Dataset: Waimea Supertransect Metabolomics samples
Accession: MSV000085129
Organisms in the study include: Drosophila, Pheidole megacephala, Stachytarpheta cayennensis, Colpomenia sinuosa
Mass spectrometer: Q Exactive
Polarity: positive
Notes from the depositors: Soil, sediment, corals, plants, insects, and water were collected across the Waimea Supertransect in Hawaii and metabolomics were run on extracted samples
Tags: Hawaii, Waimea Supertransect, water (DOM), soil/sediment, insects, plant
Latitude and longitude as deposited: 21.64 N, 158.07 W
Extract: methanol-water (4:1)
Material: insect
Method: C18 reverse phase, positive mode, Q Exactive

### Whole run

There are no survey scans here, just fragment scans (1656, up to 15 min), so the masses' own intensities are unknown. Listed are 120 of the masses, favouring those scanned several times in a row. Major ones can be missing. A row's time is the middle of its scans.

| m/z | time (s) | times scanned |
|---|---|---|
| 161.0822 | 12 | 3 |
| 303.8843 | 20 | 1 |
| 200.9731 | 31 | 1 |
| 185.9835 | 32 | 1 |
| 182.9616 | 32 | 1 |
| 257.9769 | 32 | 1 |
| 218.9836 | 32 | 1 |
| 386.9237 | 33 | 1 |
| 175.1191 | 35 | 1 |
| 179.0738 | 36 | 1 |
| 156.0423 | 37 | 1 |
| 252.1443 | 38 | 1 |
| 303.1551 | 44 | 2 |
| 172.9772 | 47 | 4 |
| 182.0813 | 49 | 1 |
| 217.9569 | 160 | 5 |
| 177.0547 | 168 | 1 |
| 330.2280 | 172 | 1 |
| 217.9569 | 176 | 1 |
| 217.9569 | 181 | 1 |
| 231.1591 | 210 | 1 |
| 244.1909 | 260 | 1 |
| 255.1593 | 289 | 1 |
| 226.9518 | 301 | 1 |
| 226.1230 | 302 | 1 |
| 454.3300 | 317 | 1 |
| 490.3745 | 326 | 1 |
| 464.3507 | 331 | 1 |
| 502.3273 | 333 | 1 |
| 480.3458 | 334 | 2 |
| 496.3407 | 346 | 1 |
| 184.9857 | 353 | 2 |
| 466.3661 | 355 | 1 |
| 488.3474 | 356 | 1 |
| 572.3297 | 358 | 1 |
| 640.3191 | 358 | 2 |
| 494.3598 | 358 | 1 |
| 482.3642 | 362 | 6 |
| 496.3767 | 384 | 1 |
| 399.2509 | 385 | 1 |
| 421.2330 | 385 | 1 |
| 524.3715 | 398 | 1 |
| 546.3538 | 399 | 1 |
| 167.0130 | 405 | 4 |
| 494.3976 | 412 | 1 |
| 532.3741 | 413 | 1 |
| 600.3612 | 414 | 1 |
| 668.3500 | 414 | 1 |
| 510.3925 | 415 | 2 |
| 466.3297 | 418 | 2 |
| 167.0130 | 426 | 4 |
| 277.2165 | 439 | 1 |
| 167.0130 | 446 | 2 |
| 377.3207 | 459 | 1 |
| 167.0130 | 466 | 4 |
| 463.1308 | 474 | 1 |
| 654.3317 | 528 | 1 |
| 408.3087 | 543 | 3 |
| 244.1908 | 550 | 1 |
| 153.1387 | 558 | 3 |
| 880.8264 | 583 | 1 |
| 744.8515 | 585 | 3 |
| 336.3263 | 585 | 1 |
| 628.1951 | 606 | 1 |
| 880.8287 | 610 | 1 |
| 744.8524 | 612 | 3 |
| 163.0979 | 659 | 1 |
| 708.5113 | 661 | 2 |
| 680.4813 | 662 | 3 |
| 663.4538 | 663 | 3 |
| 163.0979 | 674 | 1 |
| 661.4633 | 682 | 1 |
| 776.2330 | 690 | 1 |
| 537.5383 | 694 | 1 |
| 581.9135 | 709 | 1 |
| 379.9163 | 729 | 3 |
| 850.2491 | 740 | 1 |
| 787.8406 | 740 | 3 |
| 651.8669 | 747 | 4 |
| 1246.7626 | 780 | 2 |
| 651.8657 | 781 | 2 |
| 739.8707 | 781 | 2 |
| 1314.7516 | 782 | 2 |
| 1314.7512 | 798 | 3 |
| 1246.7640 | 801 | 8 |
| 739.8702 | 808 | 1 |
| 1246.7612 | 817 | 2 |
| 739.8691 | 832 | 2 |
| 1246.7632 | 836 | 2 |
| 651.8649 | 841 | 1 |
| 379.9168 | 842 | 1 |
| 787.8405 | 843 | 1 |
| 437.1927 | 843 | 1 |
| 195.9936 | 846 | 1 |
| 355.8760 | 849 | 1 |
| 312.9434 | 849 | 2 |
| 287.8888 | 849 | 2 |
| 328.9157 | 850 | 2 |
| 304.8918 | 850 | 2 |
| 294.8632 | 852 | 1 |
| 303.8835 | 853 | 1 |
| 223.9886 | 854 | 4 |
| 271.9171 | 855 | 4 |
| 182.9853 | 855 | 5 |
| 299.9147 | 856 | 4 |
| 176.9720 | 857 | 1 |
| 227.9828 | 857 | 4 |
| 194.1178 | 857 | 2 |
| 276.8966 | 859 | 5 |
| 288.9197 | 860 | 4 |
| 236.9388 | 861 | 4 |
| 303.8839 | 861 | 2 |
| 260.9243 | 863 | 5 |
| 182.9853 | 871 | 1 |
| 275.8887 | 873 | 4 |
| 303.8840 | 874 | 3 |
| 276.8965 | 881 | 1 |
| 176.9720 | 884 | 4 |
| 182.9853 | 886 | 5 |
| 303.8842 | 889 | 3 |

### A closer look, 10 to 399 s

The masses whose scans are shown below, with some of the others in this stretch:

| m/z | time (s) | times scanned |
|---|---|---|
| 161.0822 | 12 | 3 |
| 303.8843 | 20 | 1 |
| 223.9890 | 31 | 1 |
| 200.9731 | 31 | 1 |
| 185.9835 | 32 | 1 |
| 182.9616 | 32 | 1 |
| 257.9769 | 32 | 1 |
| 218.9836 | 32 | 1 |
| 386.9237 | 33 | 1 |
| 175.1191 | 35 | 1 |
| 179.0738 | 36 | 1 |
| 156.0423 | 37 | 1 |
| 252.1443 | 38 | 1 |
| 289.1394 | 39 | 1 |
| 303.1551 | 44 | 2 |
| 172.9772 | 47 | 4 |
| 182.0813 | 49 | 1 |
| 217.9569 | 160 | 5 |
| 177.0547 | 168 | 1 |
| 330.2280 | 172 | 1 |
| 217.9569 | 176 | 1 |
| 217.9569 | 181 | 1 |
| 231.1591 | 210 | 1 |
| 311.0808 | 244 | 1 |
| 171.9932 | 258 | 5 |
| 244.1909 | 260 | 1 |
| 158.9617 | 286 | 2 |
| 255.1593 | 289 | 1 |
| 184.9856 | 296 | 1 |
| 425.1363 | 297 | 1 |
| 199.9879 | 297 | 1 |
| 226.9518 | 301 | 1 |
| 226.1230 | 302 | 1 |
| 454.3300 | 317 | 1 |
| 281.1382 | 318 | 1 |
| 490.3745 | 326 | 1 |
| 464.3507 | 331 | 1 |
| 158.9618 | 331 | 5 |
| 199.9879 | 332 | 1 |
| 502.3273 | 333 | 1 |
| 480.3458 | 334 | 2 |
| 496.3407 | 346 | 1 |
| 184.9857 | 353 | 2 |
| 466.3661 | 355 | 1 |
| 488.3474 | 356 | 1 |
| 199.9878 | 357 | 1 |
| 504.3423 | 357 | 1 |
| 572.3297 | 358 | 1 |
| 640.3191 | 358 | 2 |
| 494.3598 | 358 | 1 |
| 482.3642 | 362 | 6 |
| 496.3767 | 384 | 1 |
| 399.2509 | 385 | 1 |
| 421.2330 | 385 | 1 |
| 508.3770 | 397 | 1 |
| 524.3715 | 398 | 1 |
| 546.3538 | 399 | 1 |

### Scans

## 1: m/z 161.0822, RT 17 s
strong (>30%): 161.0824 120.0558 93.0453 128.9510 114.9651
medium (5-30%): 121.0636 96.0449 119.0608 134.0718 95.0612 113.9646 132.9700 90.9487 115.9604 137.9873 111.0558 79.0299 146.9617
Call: Ion formula probably C8H9N4+. Confidence 0.86.
Assigned peaks:
  m/z 161.0824 C8H9N4+ (precursor)
  m/z 134.0718 C7H8N3+ loss of HCN
  m/z 121.0636 C6H7N3+•
  m/z 120.0558 C6H6N3+ loss of C2H3N
  m/z 119.0608 C7H7N2+ loss of CH2N2
  m/z 95.0612 C5H7N2+ loss of C3H2N2
  m/z 93.0453 C5H5N2+ loss of C3H4N2
  m/z 79.0299 C4H3N2+ loss of C4H6N2

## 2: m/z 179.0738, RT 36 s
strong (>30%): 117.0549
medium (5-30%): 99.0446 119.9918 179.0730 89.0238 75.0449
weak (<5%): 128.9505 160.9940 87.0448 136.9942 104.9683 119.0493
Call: [M+H]+ of C7H14O3S; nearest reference C[S+](C)CCC(O)CC(=O)[O-], or a close isomer. Compound class: Organic acids and derivatives / Hydroxy acids and derivatives.
Assigned peaks:
  m/z 179.0730 C7H15O3S+ (precursor)
  m/z 117.0549 C5H9O3+ loss of C2H6S
  m/z 99.0446 C5H7O2+
  m/z 89.0238 C3H5O3+ loss of C4H10S
  m/z 87.0448 C4H7O2+ loss of C3H8OS
  m/z 75.0449 C3H7O2+

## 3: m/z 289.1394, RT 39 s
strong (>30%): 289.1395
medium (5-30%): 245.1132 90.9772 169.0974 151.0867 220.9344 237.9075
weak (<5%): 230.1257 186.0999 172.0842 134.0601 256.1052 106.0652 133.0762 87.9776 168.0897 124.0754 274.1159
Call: Ion C12H21N2O6+, likely [M+H]+ of C12H20N2O6; structure open. Confidence 0.94. Likely class: Carboxylic acids and derivatives.
Possible structures for C12H20N2O6 [M+H]+ (probability):
  COC1=C(NC(C(=O)O)C(C)O)CC(O)(CO)CC1=N, p=0.45
  CN=C1CC(O)(CO)CC(NC(C(=O)O)C(C)O)=C1O (in silico), p=0.03
  not listed, p=0.52
Assigned peaks:
  m/z 289.1395 C12H21N2O6+ (precursor)
  m/z 245.1132 C10H17N2O5+ loss of C2H4O
  m/z 169.0974 C8H13N2O2+
  m/z 151.0867 C8H11N2O+
  m/z 134.0601 C8H8NO+
  m/z 133.0762 C8H9N2+
  m/z 124.0754 C7H10NO+
  m/z 106.0652 C7H8N+

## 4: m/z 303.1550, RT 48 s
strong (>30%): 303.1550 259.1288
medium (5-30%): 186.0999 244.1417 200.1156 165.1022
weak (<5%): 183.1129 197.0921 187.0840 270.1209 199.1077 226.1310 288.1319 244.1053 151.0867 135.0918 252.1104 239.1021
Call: Ion C13H23N2O6+, likely [M+H]+ of C13H22N2O6; structure open. Confidence 1.00. Likely class: Carboxylic acids and derivatives.
Possible structures for C13H22N2O6 [M+H]+ (probability):
  CN=C1CC(O)(CO)CC(NC(C(=O)O)C(C)O)=C1OC, p=0.39
  COC1=C(NCC(C)O)CC(O)(CO)CC1=NCC(=O)O, p=0.14
  Palythinol, COC1=C(NC(C)CO)CC(O)(CO)CC1=NCC(=O)O, p=0.10
  not listed, p=0.37
Assigned peaks:
  m/z 303.1550 C13H23N2O6+ (precursor)
  m/z 259.1288 C11H19N2O5+ loss of C2H4O
  m/z 199.1077 C9H15N2O3+
  m/z 197.0921 C9H13N2O3+
  m/z 183.1129 C9H15N2O2+
  m/z 165.1022 C9H13N2O+
  m/z 151.0867 C8H11N2O+
  m/z 135.0918 C8H11N2+

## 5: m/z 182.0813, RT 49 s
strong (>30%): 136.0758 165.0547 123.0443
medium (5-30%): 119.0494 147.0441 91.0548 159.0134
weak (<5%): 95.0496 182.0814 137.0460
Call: Ion formula C9H12NO3+; adduct and structure open. Confidence 1.00. Likely class: Carboxylic acids and derivatives.
Assigned peaks:
  m/z 182.0814 C9H12NO3+ (precursor)
  m/z 165.0547 C9H9O3+ loss of NH3
  m/z 147.0441 C9H7O2+ loss of H2O + NH3
  m/z 136.0758 C8H10NO+ loss of CH2O2
  m/z 123.0443 C7H7O2+ loss of C2H5NO
  m/z 119.0494 C8H7O+ loss of CH5NO2
  m/z 95.0496 C6H7O+ loss of C3H5NO2
  m/z 91.0548 C7H7+ loss of C2H5NO3

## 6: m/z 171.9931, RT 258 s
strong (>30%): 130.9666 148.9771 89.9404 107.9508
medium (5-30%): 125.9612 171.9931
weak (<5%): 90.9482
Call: Likely inorganic or metal-containing ion. Confidence 0.80.

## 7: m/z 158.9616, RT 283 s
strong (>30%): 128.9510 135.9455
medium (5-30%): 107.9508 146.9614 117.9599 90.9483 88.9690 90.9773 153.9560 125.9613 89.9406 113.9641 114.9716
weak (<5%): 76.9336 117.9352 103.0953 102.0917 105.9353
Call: Likely salt cluster ion. Confidence 0.80.

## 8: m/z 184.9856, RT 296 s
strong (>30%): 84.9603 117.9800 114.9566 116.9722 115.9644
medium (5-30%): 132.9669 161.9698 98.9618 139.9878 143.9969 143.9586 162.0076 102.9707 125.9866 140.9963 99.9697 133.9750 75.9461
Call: Likely inorganic or metal-containing ion. Confidence 0.80.

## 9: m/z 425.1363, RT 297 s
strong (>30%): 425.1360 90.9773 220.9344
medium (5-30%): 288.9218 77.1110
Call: Ion formula probably C22H26KO6+. Another ion of the same compound would help confirm this. Much of the strong signal is not assigned to this ion.

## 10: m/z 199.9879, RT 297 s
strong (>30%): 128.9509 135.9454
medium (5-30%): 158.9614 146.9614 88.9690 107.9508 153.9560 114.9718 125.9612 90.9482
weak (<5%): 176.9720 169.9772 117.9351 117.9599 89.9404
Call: Likely inorganic or metal-containing ion. Confidence 0.80.

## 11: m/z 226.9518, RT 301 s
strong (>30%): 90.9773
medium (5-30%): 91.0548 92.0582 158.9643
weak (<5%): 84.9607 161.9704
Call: Likely salt cluster ion. Confidence 0.65.

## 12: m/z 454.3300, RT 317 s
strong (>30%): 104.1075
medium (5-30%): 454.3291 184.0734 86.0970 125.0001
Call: Likely the lipid LPC O-14:0 (C22H48NO6P, [M+H]+). Confidence 0.80.
Assigned peaks:
  m/z 454.3291 C22H49NO6P+ (precursor)
  m/z 184.0734 C5H15NO4P+
  m/z 125.0001 C2H6O4P+
  m/z 104.1075 C5H14NO+
  m/z 86.0970 C5H12N+

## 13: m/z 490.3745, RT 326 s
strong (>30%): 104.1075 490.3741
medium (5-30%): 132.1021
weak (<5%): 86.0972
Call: Likely LDGCC 16:0, CCCCCCCCCCCCCCCC(=O)OCC(O)COC(OCC[N+](C)(C)C)C(=O)[O-] or a close isomer (C26H51NO7, [M+H]+). Confidence 0.84.
Assigned peaks:
  m/z 490.3741 C26H52NO7+ (precursor)
  m/z 132.1021 C6H14NO2+
  m/z 104.1075 C5H14NO+
  m/z 86.0972 C5H12N+

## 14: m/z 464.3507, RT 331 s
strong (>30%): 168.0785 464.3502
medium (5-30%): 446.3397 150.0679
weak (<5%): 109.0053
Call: Ion formula C24H51NO5P+; adduct and structure open. Confidence 0.99.
Assigned peaks:
  m/z 464.3502 C24H51NO5P+ (precursor)
  m/z 446.3397 C24H49NO4P+ loss of H2O
  m/z 168.0785 C5H15NO3P+

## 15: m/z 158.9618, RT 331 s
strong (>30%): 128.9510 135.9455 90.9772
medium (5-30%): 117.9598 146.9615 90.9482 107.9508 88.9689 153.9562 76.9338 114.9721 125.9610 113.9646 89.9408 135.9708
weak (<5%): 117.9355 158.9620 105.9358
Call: Likely salt cluster ion. Confidence 0.80.

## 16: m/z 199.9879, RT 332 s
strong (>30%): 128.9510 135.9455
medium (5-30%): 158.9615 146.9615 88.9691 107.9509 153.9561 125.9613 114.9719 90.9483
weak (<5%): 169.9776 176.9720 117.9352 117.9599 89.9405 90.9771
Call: Likely inorganic or metal-containing ion. Confidence 0.80.

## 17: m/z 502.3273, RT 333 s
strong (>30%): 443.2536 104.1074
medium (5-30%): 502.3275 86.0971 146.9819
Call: Ion C24H50NNaO6P+, likely [M+Na]+ of C24H50NO6P; structure open. Confidence 0.99. Likely class: Glycerophospholipids.
Assigned peaks:
  m/z 502.3275 C24H50NNaO6P+ (precursor)
  m/z 443.2536 C21H41NaO6P+ loss of C3H9N
  m/z 146.9819 C2H5NaO4P+
  m/z 104.1074 C5H14NO+
  m/z 86.0971 C5H12N+

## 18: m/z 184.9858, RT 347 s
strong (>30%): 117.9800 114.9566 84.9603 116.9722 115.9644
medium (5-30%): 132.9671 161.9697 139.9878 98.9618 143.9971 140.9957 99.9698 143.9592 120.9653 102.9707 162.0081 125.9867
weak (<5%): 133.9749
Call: Likely inorganic or metal-containing ion. Confidence 0.80.

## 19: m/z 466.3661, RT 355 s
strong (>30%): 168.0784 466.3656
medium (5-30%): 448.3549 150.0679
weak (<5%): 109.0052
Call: Ion formula probably C24H53NO5P+. Confidence 0.73.
Assigned peaks:
  m/z 466.3656 C24H53NO5P+ (precursor)
  m/z 448.3549 C24H51NO4P+ loss of H2O
  m/z 168.0784 C5H15NO3P+

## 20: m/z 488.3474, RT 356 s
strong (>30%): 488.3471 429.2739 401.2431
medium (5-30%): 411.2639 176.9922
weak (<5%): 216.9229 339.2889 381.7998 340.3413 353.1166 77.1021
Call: Ion formula probably C24H52NNaO5P+. Confidence 0.58.
Possible structures for C24H52NO5P [M+Na]+ (probability):
  CCCCCCCCCCCCCCCCOCC(O)COP(=O)([O-])CC[N+](C)(C)C (in silico), p=0.06
  CCCCCCCCCCCCCCCCOCCCOP(=O)([O-])OCC[N+](C)(C)C, p=0.04
  not listed, p=0.90
Assigned peaks:
  m/z 488.3471 C24H52NNaO5P+ (precursor)
  m/z 429.2739 C21H43NaO5P+ loss of C3H9N
  m/z 401.2431 C19H39NaO5P+ loss of C5H13N
  m/z 176.9922 C3H7NaO5P+

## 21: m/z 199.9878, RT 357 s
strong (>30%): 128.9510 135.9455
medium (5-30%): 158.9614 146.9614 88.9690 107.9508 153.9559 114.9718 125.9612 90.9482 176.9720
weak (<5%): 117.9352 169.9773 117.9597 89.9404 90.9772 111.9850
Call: Likely inorganic or metal-containing ion. Confidence 0.80.

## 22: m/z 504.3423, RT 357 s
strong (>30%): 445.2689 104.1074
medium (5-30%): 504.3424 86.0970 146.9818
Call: A weak lead: LPC O-16:0, C24H52NO6P, [M+Na]+. Confidence 0.64.
Assigned peaks:
  m/z 504.3424 C24H52NNaO6P+ (precursor)
  m/z 445.2689 C21H43NaO6P+ loss of C3H9N
  m/z 146.9818 C2H5NaO4P+
  m/z 104.1074 C5H14NO+
  m/z 86.0970 C5H12N+

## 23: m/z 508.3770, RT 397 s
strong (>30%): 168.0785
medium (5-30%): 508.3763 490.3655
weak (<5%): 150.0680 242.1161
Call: Ion C26H55NO6P+, likely [M+H]+ of C26H54NO6P; structure open. Confidence 0.84. Likely class: Glycerophospholipids.
Possible structures for C26H54NO6P [M+H]+ (probability):
  CCCCCCCCCCCCCCCCCC(=O)OCC(O)COP(=O)([O-])CC[N+](C)(C)C (in silico), p=0.14
  CCCCCCCCCCCCCCCCOCC(COP(=O)([O-])CC[N+](C)(C)C)OC(C)=O, p=0.05
  not listed, p=0.81
Assigned peaks:
  m/z 508.3763 C26H55NO6P+ (precursor)
  m/z 490.3655 C26H53NO5P+ loss of H2O
  m/z 168.0785 C5H15NO3P+

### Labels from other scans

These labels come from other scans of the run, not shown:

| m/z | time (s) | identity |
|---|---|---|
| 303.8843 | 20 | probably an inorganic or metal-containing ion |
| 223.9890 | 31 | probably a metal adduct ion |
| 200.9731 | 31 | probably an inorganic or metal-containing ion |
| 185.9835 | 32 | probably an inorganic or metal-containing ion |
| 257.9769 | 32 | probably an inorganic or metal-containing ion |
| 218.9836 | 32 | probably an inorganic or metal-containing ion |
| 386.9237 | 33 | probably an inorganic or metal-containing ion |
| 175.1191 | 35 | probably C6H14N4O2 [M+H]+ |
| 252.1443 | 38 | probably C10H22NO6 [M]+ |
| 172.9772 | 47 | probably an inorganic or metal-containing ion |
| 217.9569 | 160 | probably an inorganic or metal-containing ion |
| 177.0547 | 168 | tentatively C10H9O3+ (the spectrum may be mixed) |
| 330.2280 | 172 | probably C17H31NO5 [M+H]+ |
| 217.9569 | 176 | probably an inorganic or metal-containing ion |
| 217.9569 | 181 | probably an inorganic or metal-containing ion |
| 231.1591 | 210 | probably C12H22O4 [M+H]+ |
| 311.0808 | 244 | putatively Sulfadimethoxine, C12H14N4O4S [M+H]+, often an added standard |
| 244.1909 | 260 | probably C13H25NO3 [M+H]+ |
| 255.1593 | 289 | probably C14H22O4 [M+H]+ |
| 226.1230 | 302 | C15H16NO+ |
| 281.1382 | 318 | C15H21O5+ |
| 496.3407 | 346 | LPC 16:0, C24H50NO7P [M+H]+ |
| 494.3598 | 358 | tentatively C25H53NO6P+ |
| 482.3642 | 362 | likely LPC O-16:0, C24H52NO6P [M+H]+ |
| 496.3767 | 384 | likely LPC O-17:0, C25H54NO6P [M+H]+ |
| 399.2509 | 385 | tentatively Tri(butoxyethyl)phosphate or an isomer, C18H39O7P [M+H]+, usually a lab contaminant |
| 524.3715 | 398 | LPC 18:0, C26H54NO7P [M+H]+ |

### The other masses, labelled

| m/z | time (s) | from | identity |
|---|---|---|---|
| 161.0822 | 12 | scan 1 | tentatively C8H9N4+ |
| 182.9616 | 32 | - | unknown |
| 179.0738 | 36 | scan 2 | tentatively C[S+](C)CCC(O)CC(=O)[O-] or an isomer, C7H14O3S [M+H]+ |
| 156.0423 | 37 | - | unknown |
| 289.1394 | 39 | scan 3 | probably C12H20N2O6 [M+H]+ |
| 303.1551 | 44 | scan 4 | probably C13H22N2O6 [M+H]+ |
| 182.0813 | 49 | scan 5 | C9H12NO3+ |
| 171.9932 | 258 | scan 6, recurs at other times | probably an inorganic or metal-containing ion (perhaps background, or a peak's tail) |
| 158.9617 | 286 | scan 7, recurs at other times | probably a salt cluster ion (perhaps background, or a peak's tail) |
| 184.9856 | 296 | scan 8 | probably an inorganic or metal-containing ion |
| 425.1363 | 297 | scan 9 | tentatively C22H26KO6+ (the spectrum may be mixed) |
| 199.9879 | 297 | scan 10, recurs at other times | probably an inorganic or metal-containing ion (perhaps background, or a peak's tail) |
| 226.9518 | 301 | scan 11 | probably a salt cluster ion |
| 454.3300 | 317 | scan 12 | likely LPC O-14:0, C22H48NO6P [M+H]+ |
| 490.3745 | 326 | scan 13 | likely LDGCC 16:0 or an isomer, C26H51NO7 [M+H]+ |
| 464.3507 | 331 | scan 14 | C24H51NO5P+ |
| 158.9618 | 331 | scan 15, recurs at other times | probably a salt cluster ion (perhaps background, or a peak's tail) |
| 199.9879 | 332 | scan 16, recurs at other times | probably an inorganic or metal-containing ion (perhaps background, or a peak's tail) |
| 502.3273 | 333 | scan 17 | probably C24H50NO6P [M+Na]+ |
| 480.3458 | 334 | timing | probably [M+H]+ of the molecule that gives 502.3273 (C24H50NO6P) |
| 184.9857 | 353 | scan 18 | probably an inorganic or metal-containing ion |
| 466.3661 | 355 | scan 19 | tentatively C24H53NO5P+ |
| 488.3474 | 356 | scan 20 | tentatively C24H52NNaO5P+ |
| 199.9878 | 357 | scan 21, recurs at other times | probably an inorganic or metal-containing ion (perhaps background, or a peak's tail) |
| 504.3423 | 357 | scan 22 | tentatively LPC O-16:0, C24H52NO6P [M+Na]+ |
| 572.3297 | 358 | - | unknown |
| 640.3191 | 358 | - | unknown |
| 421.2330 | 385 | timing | probably [M+Na]+ of the molecule that gives 399.2509 (tentatively Tri(butoxyethyl)phosphate or an isomer), usually a lab contaminant |
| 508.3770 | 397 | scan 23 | probably C26H54NO6P [M+H]+ |
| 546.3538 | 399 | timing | probably [M+Na]+ of the molecule that gives 524.3715 (LPC 18:0) |

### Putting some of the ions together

- At 333 s, 2 masses probably come from one molecule, C24H50NO6P: 502.3273 [M+Na]+ and 480.3458 [M+H]+.
- At 385 s, 2 masses probably come from one molecule, tentatively Tri(butoxyethyl)phosphate or an isomer (C18H39O7P), usually a lab contaminant: 399.2509 [M+H]+ and 421.2330 [M+Na]+.
- At 398 s, 2 masses probably come from one molecule, LPC 18:0 (C26H54NO7P): 524.3715 [M+H]+ and 546.3538 [M+Na]+.